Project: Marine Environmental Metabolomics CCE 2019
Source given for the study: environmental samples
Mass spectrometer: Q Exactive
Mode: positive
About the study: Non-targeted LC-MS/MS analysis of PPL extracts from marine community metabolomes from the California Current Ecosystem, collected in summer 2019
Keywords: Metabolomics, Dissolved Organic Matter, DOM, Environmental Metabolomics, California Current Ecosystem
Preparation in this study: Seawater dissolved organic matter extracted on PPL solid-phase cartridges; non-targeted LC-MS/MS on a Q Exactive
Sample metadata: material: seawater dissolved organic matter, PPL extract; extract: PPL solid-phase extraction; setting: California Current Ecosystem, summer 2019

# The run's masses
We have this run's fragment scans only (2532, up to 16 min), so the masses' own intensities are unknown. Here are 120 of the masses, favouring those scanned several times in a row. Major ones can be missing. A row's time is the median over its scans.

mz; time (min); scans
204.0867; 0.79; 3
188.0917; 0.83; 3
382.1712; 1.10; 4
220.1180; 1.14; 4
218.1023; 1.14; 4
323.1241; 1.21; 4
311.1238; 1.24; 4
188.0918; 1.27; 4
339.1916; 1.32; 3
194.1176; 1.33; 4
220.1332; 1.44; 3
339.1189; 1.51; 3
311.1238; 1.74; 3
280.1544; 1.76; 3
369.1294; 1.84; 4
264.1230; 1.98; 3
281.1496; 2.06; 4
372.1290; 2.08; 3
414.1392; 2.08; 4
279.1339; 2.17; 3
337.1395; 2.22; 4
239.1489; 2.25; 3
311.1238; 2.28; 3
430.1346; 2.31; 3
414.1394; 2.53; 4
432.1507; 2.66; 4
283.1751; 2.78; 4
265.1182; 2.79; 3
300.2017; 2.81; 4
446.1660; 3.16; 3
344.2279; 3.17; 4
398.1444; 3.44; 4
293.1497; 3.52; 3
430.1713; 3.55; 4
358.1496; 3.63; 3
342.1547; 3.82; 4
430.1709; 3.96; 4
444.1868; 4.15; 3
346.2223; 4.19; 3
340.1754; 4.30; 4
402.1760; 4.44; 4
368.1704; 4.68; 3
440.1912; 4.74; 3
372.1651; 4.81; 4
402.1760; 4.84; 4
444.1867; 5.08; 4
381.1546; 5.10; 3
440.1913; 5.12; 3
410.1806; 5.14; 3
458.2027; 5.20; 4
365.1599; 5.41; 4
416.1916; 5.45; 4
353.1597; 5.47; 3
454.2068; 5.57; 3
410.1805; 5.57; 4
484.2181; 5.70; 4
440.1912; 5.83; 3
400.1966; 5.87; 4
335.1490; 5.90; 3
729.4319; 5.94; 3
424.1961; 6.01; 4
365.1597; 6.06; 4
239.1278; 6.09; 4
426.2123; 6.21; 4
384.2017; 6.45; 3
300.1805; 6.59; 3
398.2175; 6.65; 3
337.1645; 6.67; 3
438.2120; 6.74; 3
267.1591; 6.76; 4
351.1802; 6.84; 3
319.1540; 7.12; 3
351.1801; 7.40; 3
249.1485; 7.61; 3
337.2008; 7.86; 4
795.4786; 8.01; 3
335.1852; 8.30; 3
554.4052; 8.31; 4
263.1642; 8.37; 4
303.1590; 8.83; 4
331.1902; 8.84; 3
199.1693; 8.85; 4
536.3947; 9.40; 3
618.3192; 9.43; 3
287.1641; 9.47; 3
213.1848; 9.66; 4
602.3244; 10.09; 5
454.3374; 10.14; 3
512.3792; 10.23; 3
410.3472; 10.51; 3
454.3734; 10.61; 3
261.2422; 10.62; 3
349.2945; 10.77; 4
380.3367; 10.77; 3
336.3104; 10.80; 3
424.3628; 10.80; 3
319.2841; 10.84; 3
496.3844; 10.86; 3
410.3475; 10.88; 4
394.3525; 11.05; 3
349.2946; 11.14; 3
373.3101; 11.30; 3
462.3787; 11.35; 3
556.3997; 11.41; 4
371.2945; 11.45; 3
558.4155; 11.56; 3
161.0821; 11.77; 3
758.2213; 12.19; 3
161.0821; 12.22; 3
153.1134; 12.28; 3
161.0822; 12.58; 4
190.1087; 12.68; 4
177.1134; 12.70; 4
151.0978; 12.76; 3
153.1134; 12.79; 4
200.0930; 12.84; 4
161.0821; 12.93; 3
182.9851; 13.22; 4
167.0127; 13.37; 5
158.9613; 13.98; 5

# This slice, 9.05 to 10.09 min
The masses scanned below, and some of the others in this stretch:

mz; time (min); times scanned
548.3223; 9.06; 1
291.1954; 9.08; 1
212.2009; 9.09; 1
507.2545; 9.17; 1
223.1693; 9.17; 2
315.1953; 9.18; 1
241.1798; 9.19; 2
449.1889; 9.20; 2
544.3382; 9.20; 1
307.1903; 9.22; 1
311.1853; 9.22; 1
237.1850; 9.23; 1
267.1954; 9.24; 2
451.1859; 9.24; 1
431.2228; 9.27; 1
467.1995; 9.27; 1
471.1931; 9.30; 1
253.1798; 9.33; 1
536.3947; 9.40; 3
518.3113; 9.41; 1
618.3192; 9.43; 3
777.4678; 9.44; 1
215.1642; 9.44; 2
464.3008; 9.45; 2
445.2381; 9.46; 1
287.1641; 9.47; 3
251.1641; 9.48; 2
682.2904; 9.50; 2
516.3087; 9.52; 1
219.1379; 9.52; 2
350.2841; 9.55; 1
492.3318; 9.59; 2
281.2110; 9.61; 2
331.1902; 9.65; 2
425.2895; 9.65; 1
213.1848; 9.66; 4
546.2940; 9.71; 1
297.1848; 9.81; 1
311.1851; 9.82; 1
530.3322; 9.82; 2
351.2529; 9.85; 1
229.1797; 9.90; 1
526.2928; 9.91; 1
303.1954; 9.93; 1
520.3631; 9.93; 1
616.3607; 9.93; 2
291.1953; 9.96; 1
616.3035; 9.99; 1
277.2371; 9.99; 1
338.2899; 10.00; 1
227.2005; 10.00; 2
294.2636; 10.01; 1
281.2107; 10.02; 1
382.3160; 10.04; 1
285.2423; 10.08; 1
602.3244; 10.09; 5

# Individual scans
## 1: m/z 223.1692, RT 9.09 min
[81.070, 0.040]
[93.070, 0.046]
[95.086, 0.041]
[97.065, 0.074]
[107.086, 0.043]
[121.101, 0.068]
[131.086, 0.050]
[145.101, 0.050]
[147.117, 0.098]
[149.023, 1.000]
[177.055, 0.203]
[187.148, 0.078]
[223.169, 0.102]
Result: Composition C14H23O2+; not identified further. Some main peaks are unassigned, so the spectrum may be mixed.

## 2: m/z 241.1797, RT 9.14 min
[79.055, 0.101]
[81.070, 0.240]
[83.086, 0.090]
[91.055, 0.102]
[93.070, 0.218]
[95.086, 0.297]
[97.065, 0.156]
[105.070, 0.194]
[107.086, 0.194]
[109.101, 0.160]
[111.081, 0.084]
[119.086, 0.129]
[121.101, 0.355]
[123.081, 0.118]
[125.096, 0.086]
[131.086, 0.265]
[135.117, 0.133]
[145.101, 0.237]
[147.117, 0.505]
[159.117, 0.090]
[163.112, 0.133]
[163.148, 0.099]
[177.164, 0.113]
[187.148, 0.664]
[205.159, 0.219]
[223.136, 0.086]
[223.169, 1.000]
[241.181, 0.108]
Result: Tentatively the lipid FA 14:2;O (C14H24O3, [M+H]+).
Fragment ions: 79.055 C6H7+; 81.070 C6H9+; 83.086 C6H11+; 91.055 C7H7+; 93.070 C7H9+; 95.086 C7H11+; 97.065 C6H9O+; 105.070 C8H9+; 107.086 C8H11+; 109.101 C8H13+; 111.081 C7H11O+; 119.086 C9H11+; 123.081 C8H11O+; 125.096 C8H13O+; 131.086 C10H11+; 135.117 C10H15+; 147.117 C11H15+; 159.117 C12H15+; 163.112 C11H15O+; 163.148 C12H19+ loss of C2H6O3; 177.164 C13H21+ loss of CH2O2 + H2O; 187.148 C14H19+ loss of 3 H2O; 205.159 C14H21O+ loss of 2 H2O; 223.169 C14H23O2+ loss of H2O; 241.181 C14H25O3+ precursor

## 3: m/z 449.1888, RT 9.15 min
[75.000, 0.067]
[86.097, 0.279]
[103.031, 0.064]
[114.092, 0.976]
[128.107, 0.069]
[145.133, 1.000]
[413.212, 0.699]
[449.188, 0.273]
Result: Fragments with one fitting formula: 128.107 C7H14NO+, 114.092 C6H12NO+, 86.097 C5H12N+. No formula scored well. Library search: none.

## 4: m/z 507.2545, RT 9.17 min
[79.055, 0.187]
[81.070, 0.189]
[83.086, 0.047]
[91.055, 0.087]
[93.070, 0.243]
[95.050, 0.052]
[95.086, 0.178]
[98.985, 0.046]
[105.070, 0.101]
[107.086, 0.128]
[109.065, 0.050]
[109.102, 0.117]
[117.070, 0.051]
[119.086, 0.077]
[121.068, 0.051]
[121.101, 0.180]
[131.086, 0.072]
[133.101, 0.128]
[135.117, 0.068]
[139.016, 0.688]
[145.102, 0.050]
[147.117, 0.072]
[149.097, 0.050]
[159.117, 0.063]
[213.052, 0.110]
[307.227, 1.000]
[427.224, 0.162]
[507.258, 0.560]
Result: Best ion formula, uncertain: C25H40NaO9+. Another ion of the same compound would help confirm this.
Fragment ions: 79.055 C6H7+; 81.070 C6H9+; 83.086 C6H11+; 91.055 C7H7+; 93.070 C7H9+; 95.050 C6H7O+; 95.086 C7H11+; 105.070 C8H9+; 107.086 C8H11+; 109.065 C7H9O+; 109.102 C8H13+; 117.070 C9H9+; 119.086 C9H11+; 131.086 C10H11+; 135.117 C10H15+; 147.117 C11H15+; 149.097 C10H13O+; 159.117 C12H15+; 213.052 C11H10NaO3+; 507.258 C25H40NaO9+ precursor

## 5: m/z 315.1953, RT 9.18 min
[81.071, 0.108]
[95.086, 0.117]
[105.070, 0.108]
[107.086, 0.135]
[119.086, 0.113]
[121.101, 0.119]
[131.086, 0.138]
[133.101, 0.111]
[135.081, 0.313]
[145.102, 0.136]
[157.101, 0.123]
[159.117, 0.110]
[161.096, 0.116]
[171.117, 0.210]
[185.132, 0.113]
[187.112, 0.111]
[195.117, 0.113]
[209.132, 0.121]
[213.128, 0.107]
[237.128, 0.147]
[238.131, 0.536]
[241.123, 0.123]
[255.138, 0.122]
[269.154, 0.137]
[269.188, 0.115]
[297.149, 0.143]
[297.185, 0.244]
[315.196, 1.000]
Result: Composition C20H27O3+; not identified further.
Fragment ions: 81.071 C6H9+; 95.086 C7H11+; 105.070 C8H9+; 107.086 C8H11+; 119.086 C9H11+; 131.086 C10H11+; 135.081 C9H11O+; 157.101 C12H13+; 159.117 C12H15+; 161.096 C11H13O+; 171.117 C13H15+; 185.132 C14H17+; 187.112 C13H15O+; 195.117 C15H15+; 209.132 C16H17+; 213.128 C15H17O+; 237.128 C17H17O+; 241.123 C16H17O2+ loss of C4H10O; 255.138 C17H19O2+ loss of C3H8O; 269.154 C18H21O2+ loss of C2H6O; 297.185 C20H25O2+ loss of H2O; 315.196 C20H27O3+ precursor

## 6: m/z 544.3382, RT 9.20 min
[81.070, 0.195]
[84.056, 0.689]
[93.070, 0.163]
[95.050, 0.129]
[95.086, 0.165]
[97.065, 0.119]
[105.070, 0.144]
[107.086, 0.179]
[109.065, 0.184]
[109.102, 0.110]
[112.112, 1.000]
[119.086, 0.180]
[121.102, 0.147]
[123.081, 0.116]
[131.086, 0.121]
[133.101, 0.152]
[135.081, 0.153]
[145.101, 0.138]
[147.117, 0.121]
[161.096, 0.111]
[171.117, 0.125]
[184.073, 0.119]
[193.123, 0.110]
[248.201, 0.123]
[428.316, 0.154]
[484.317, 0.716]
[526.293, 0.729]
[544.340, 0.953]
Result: C30H46N3O6+; most likely C30H45N3O6 as [M+H]+. No structure assigned. This scan alone may not settle the call.
Fragment ions: 81.070 C6H9+; 84.056 C3H6N3+; 93.070 C7H9+; 95.050 C6H7O+; 95.086 C7H11+; 97.065 C6H9O+; 105.070 C8H9+; 107.086 C8H11+; 109.065 C7H9O+; 109.102 C8H13+; 112.112 C7H14N+; 119.086 C9H11+; 123.081 C8H11O+; 131.086 C10H11+; 135.081 C9H11O+; 147.117 C11H15+; 161.096 C11H13O+; 171.117 C13H15+; 193.123 C12H17O2+; 248.201 C16H26NO+; 484.317 C28H42N3O4+ loss of C2H4O2; 544.340 C30H46N3O6+ precursor

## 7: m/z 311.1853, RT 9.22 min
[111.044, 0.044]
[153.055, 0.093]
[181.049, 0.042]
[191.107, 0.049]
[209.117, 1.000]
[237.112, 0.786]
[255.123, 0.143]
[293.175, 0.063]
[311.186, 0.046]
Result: C17H27O5+; most likely C17H26O5 as [M+H]+. No structure assigned.
Fragment ions: 111.044 C6H7O2+; 153.055 C8H9O3+; 181.049 C9H9O4+; 191.107 C12H15O2+; 209.117 C12H17O3+; 237.112 C13H17O4+ loss of C4H10O; 255.123 C13H19O5+ loss of C4H8; 293.175 C17H25O4+ loss of H2O; 311.186 C17H27O5+ precursor

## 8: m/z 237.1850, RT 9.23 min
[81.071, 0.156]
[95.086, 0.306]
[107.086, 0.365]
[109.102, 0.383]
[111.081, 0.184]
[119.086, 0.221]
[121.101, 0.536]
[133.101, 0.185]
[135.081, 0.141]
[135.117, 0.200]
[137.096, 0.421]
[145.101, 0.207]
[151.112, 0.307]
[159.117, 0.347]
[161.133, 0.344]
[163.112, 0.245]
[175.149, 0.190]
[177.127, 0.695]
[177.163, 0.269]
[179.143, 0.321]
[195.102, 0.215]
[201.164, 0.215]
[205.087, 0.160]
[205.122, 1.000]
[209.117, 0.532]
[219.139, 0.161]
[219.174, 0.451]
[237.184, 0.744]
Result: Composition C15H25O2+; not identified further.
Fragment ions: 81.071 C6H9+; 95.086 C7H11+; 107.086 C8H11+; 109.102 C8H13+; 111.081 C7H11O+; 119.086 C9H11+; 135.081 C9H11O+; 135.117 C10H15+; 137.096 C9H13O+; 151.112 C10H15O+ loss of C5H10O; 159.117 C12H15+; 161.133 C12H17+ loss of C3H8O2; 163.112 C11H15O+ loss of C4H10O; 175.149 C13H19+ loss of C2H6O2; 177.127 C12H17O+ loss of C3H8O; 177.163 C13H21+ loss of C2H4O2; 179.143 C12H19O+ loss of C3H6O; 201.164 C15H21+ loss of 2 H2O; 219.174 C15H23O+ loss of H2O; 237.184 C15H25O2+ precursor

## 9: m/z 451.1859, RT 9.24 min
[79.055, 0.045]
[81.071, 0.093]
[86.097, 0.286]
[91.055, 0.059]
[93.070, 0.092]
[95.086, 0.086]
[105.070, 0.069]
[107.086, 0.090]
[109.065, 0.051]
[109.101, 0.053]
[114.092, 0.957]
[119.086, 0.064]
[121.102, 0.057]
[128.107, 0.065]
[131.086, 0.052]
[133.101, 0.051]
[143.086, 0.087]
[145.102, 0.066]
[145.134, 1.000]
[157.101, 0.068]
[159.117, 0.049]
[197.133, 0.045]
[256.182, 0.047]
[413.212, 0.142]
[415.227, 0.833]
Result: Fragments with one fitting formula: 145.134 C7H17N2O+, 143.086 C11H11+, 131.086 C10H11+, 128.107 C7H14NO+, 119.086 C9H11+, 114.092 C6H12NO+, 109.101 C8H13+, 109.065 C7H9O+, 107.086 C8H11+, 105.070 C8H9+, 95.086 C7H11+, 93.070 C7H9+, 91.055 C7H7+, 86.097 C5H12N+, 81.071 C6H9+. No formula scored well. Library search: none.

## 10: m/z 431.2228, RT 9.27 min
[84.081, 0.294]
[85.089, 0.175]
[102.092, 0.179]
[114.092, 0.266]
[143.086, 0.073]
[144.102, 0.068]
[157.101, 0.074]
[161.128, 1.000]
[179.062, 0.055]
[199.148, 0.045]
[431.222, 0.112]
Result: Fragments with one fitting formula: 144.102 C7H14NO2+, 143.086 C11H11+, 114.092 C6H12NO+, 102.092 C5H12NO+, 84.081 C5H10N+. No formula scored well. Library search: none.

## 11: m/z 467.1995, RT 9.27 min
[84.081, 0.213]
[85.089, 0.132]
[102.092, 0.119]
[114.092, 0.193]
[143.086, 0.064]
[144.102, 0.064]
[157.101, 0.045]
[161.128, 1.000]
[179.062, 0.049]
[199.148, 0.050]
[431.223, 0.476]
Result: Fragments with one fitting formula: 144.102 C7H14NO2+, 143.086 C11H11+, 114.092 C6H12NO+, 102.092 C5H12NO+, 84.081 C5H10N+. No formula scored well. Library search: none.

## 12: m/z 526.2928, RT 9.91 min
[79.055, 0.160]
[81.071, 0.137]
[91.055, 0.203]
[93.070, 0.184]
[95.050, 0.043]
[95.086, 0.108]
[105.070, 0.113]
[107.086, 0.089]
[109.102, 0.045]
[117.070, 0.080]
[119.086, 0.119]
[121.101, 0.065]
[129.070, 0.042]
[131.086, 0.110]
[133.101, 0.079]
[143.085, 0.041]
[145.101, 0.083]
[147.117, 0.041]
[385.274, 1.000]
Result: [M+H]+ of LPE 22:6, C27H44NO7P (rule-based lipid annotation).
Fragment ions: 79.055 C6H7+; 81.071 C6H9+; 91.055 C7H7+; 93.070 C7H9+; 95.050 C6H7O+; 95.086 C7H11+; 105.070 C8H9+; 107.086 C8H11+; 109.102 C8H13+; 117.070 C9H9+; 119.086 C9H11+; 129.070 C10H9+; 131.086 C10H11+; 143.085 C11H11+; 147.117 C11H15+

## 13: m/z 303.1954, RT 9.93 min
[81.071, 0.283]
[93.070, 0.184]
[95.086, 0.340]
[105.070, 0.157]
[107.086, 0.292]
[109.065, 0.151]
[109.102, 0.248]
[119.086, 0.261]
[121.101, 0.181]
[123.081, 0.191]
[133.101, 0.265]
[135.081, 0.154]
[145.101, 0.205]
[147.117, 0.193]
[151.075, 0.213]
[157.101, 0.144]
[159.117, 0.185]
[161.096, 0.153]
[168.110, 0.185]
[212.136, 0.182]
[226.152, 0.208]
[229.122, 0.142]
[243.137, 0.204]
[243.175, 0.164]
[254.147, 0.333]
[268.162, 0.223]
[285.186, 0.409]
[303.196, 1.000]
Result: Composition C19H27O3+; not identified further.
Fragment ions: 81.071 C6H9+; 93.070 C7H9+; 95.086 C7H11+; 105.070 C8H9+; 107.086 C8H11+; 109.065 C7H9O+; 109.102 C8H13+; 119.086 C9H11+; 123.081 C8H11O+; 135.081 C9H11O+; 147.117 C11H15+; 151.075 C9H11O2+; 157.101 C12H13+; 159.117 C12H15+; 161.096 C11H13O+; 229.122 C15H17O2+ loss of C4H10O; 243.175 C17H23O+ loss of C2H4O2; 285.186 C19H25O2+ loss of H2O; 303.196 C19H27O3+ precursor

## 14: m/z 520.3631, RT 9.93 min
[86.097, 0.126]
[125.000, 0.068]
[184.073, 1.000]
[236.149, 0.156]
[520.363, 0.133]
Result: Level 3: LDGTS 20:5 | C30H49NO6 | [M+H]+.
Fragment ions: 236.149 C10H22NO5+; 520.363 C30H50NO6+ precursor

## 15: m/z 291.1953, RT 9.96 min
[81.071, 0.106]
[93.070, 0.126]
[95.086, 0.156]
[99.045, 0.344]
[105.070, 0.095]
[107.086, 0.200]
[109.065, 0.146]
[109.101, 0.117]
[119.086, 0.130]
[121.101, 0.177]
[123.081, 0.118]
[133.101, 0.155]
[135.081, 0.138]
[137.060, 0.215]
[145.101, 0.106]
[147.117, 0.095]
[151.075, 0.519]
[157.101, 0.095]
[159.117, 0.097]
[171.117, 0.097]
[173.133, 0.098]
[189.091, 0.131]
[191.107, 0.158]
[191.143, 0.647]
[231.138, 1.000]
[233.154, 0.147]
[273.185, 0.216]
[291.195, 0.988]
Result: Composition C18H27O3+; not identified further.
Fragment ions: 81.071 C6H9+; 93.070 C7H9+; 95.086 C7H11+; 99.045 C5H7O2+; 105.070 C8H9+; 107.086 C8H11+; 109.065 C7H9O+; 109.101 C8H13+; 119.086 C9H11+; 123.081 C8H11O+; 135.081 C9H11O+; 137.060 C8H9O2+; 147.117 C11H15+; 151.075 C9H11O2+; 157.101 C12H13+; 159.117 C12H15+; 171.117 C13H15+; 173.133 C13H17+; 189.091 C12H13O2+; 191.107 C12H15O2+; 191.143 C13H19O+; 231.138 C15H19O2+ loss of C3H8O; 233.154 C15H21O2+ loss of C3H6O; 273.185 C18H25O2+ loss of H2O; 291.195 C18H27O3+ precursor

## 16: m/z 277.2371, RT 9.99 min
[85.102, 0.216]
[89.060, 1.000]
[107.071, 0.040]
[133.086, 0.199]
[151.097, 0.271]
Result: Composition C15H33O4+; not identified further. Class: Organooxygen compounds.
Fragment ions: 85.102 C6H13+; 107.071 C4H11O3+; 151.097 C6H15O4+

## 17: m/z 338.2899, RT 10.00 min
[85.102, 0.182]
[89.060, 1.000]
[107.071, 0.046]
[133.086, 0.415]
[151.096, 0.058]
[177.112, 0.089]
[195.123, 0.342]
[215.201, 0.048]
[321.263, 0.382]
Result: C17H40NO5+; most likely C17H36O5 as [M+NH4]+. No structure assigned.
Fragment ions: 85.102 C6H13+; 107.071 C4H11O3+; 151.096 C6H15O4+; 195.123 C8H19O5+
Chance of each structure for C17H36O5 [M+NH4]+: 2-[2-[2-(2-nonoxyethoxy)ethoxy]ethoxy]ethanol, CCCCCCCCCOCCOCCOCCOCCO (34%); 2-[2-[2-[2-(7-methyloctoxy)ethoxy]ethoxy]ethoxy]ethanol, CC(C)CCCCCCOCCOCCOCCOCCO (6%); something else (60%)

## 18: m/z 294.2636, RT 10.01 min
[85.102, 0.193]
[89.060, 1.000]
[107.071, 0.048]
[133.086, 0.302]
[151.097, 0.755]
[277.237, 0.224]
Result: C15H36NO4+; most likely C15H32O4 as [M+NH4]+. No structure assigned.
Fragment ions: 85.102 C6H13+; 107.071 C4H11O3+; 151.097 C6H15O4+; 277.237 C15H33O4+ loss of NH3
Chance of each structure for C15H32O4 [M+NH4]+: 2-[2-(2-nonoxyethoxy)ethoxy]ethanol, CCCCCCCCCOCCOCCOCCO (45%); 2-[2-[2-(7-methyloctoxy)ethoxy]ethoxy]ethanol, CC(C)CCCCCCOCCOCCOCCO (4%); something else (51%)

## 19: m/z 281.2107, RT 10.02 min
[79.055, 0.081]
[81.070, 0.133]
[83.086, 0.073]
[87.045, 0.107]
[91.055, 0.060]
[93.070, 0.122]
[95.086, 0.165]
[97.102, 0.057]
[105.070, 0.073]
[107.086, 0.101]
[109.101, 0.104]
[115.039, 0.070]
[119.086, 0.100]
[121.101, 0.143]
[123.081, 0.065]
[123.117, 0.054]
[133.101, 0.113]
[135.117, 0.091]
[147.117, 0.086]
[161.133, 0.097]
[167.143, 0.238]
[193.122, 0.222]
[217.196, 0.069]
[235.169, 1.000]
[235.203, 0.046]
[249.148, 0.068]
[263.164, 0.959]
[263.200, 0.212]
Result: Composition C17H29O3+; not identified further.
Fragment ions: 79.055 C6H7+; 81.070 C6H9+; 83.086 C6H11+; 87.045 C4H7O2+; 91.055 C7H7+; 93.070 C7H9+; 95.086 C7H11+; 97.102 C7H13+; 105.070 C8H9+; 107.086 C8H11+; 109.101 C8H13+; 115.039 C5H7O3+; 119.086 C9H11+; 123.081 C8H11O+; 123.117 C9H15+; 135.117 C10H15+; 147.117 C11H15+; 161.133 C12H17+; 167.143 C11H19O+; 193.122 C12H17O2+ loss of C5H12O; 217.196 C16H25+ loss of CH2O2 + H2O; 235.169 C15H23O2+ loss of C2H6O

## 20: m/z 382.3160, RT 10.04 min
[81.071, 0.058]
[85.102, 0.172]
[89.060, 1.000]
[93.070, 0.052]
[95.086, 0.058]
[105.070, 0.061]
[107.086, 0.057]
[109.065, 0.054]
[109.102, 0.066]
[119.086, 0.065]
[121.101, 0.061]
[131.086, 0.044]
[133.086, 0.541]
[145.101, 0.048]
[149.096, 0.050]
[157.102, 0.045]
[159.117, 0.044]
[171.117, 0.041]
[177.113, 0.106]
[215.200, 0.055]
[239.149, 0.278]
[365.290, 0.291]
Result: C19H44NO6+; most likely C19H40O6 as [M+NH4]+. No structure assigned.
Fragment ions: 81.071 C6H9+; 85.102 C6H13+; 89.060 C4H9O2+; 93.070 C7H9+; 95.086 C7H11+; 105.070 C8H9+; 107.086 C8H11+; 109.065 C7H9O+; 109.102 C8H13+; 119.086 C9H11+; 131.086 C10H11+; 149.096 C10H13O+; 157.102 C12H13+; 159.117 C12H15+; 171.117 C13H15+; 177.113 C8H17O4+; 239.149 C10H23O6+; 365.290 C19H41O6+ loss of NH3

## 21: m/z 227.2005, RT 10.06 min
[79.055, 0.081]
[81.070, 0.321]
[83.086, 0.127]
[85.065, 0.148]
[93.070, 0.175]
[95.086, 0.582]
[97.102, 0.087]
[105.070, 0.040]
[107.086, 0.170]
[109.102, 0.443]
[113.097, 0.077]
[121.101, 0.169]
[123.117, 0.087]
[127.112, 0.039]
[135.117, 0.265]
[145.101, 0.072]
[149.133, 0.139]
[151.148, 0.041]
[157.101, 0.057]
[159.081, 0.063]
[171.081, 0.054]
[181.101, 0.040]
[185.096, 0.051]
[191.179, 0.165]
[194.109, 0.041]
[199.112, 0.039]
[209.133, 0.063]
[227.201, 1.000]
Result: Composition C14H27O2+; not identified further.
Fragment ions: 79.055 C6H7+; 81.070 C6H9+; 83.086 C6H11+; 85.065 C5H9O+; 93.070 C7H9+; 95.086 C7H11+; 97.102 C7H13+; 105.070 C8H9+; 107.086 C8H11+; 109.102 C8H13+; 113.097 C7H13O+; 123.117 C9H15+; 127.112 C8H15O+; 149.133 C11H17+; 151.148 C11H19+ loss of C3H8O2; 191.179 C14H23+ loss of 2 H2O; 227.201 C14H27O2+ precursor

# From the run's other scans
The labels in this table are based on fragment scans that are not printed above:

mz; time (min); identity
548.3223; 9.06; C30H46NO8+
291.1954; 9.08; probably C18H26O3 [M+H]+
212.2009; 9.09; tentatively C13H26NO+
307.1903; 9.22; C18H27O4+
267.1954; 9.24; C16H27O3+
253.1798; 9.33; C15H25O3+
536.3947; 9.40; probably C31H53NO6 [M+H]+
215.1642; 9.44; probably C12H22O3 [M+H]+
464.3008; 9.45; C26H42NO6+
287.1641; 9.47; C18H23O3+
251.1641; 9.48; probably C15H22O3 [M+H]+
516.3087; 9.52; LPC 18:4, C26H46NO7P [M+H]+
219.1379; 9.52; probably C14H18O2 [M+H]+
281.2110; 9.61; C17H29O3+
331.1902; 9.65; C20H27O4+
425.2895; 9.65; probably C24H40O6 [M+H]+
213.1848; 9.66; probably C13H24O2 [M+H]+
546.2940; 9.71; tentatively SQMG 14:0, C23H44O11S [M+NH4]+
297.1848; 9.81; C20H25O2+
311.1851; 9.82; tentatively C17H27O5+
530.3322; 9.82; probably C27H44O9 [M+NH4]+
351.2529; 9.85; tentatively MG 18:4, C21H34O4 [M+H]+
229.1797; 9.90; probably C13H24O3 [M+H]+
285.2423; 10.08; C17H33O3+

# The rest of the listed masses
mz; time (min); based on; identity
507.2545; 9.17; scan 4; tentatively C25H40NaO9+
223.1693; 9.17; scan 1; probably C14H23O2+ (the spectrum may be mixed)
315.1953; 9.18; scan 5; C20H27O3+
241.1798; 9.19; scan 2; tentatively FA 14:2;O, C14H24O3 [M+H]+
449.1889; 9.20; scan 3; not assigned
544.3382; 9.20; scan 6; probably C30H45N3O6 [M+H]+
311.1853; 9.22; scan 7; probably C17H26O5 [M+H]+
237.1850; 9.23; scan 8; C15H25O2+
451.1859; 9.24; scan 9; not assigned
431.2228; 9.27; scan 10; not assigned
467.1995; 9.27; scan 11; not assigned
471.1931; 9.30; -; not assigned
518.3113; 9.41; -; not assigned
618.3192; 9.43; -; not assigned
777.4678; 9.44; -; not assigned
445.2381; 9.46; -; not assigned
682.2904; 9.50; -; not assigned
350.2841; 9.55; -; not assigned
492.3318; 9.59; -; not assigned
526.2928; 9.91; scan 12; LPE 22:6, C27H44NO7P [M+H]+
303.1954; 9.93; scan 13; C19H27O3+
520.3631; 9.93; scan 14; LDGTS 20:5, C30H49NO6 [M+H]+
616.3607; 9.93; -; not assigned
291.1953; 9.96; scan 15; C18H27O3+
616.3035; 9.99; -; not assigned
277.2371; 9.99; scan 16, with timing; probably [M+H]+ of the molecule that gives 294.2636 (C15H32O4)
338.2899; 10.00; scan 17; probably C17H36O5 [M+NH4]+
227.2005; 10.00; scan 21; C14H27O2+
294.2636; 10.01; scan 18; probably C15H32O4 [M+NH4]+
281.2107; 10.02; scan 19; C17H29O3+
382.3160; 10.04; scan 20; probably C19H40O6 [M+NH4]+
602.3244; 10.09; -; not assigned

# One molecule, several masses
- At 10.01 min, 2 masses probably come from one molecule, C15H32O4: 294.2636 [M+NH4]+ and 277.2371 [M+H]+.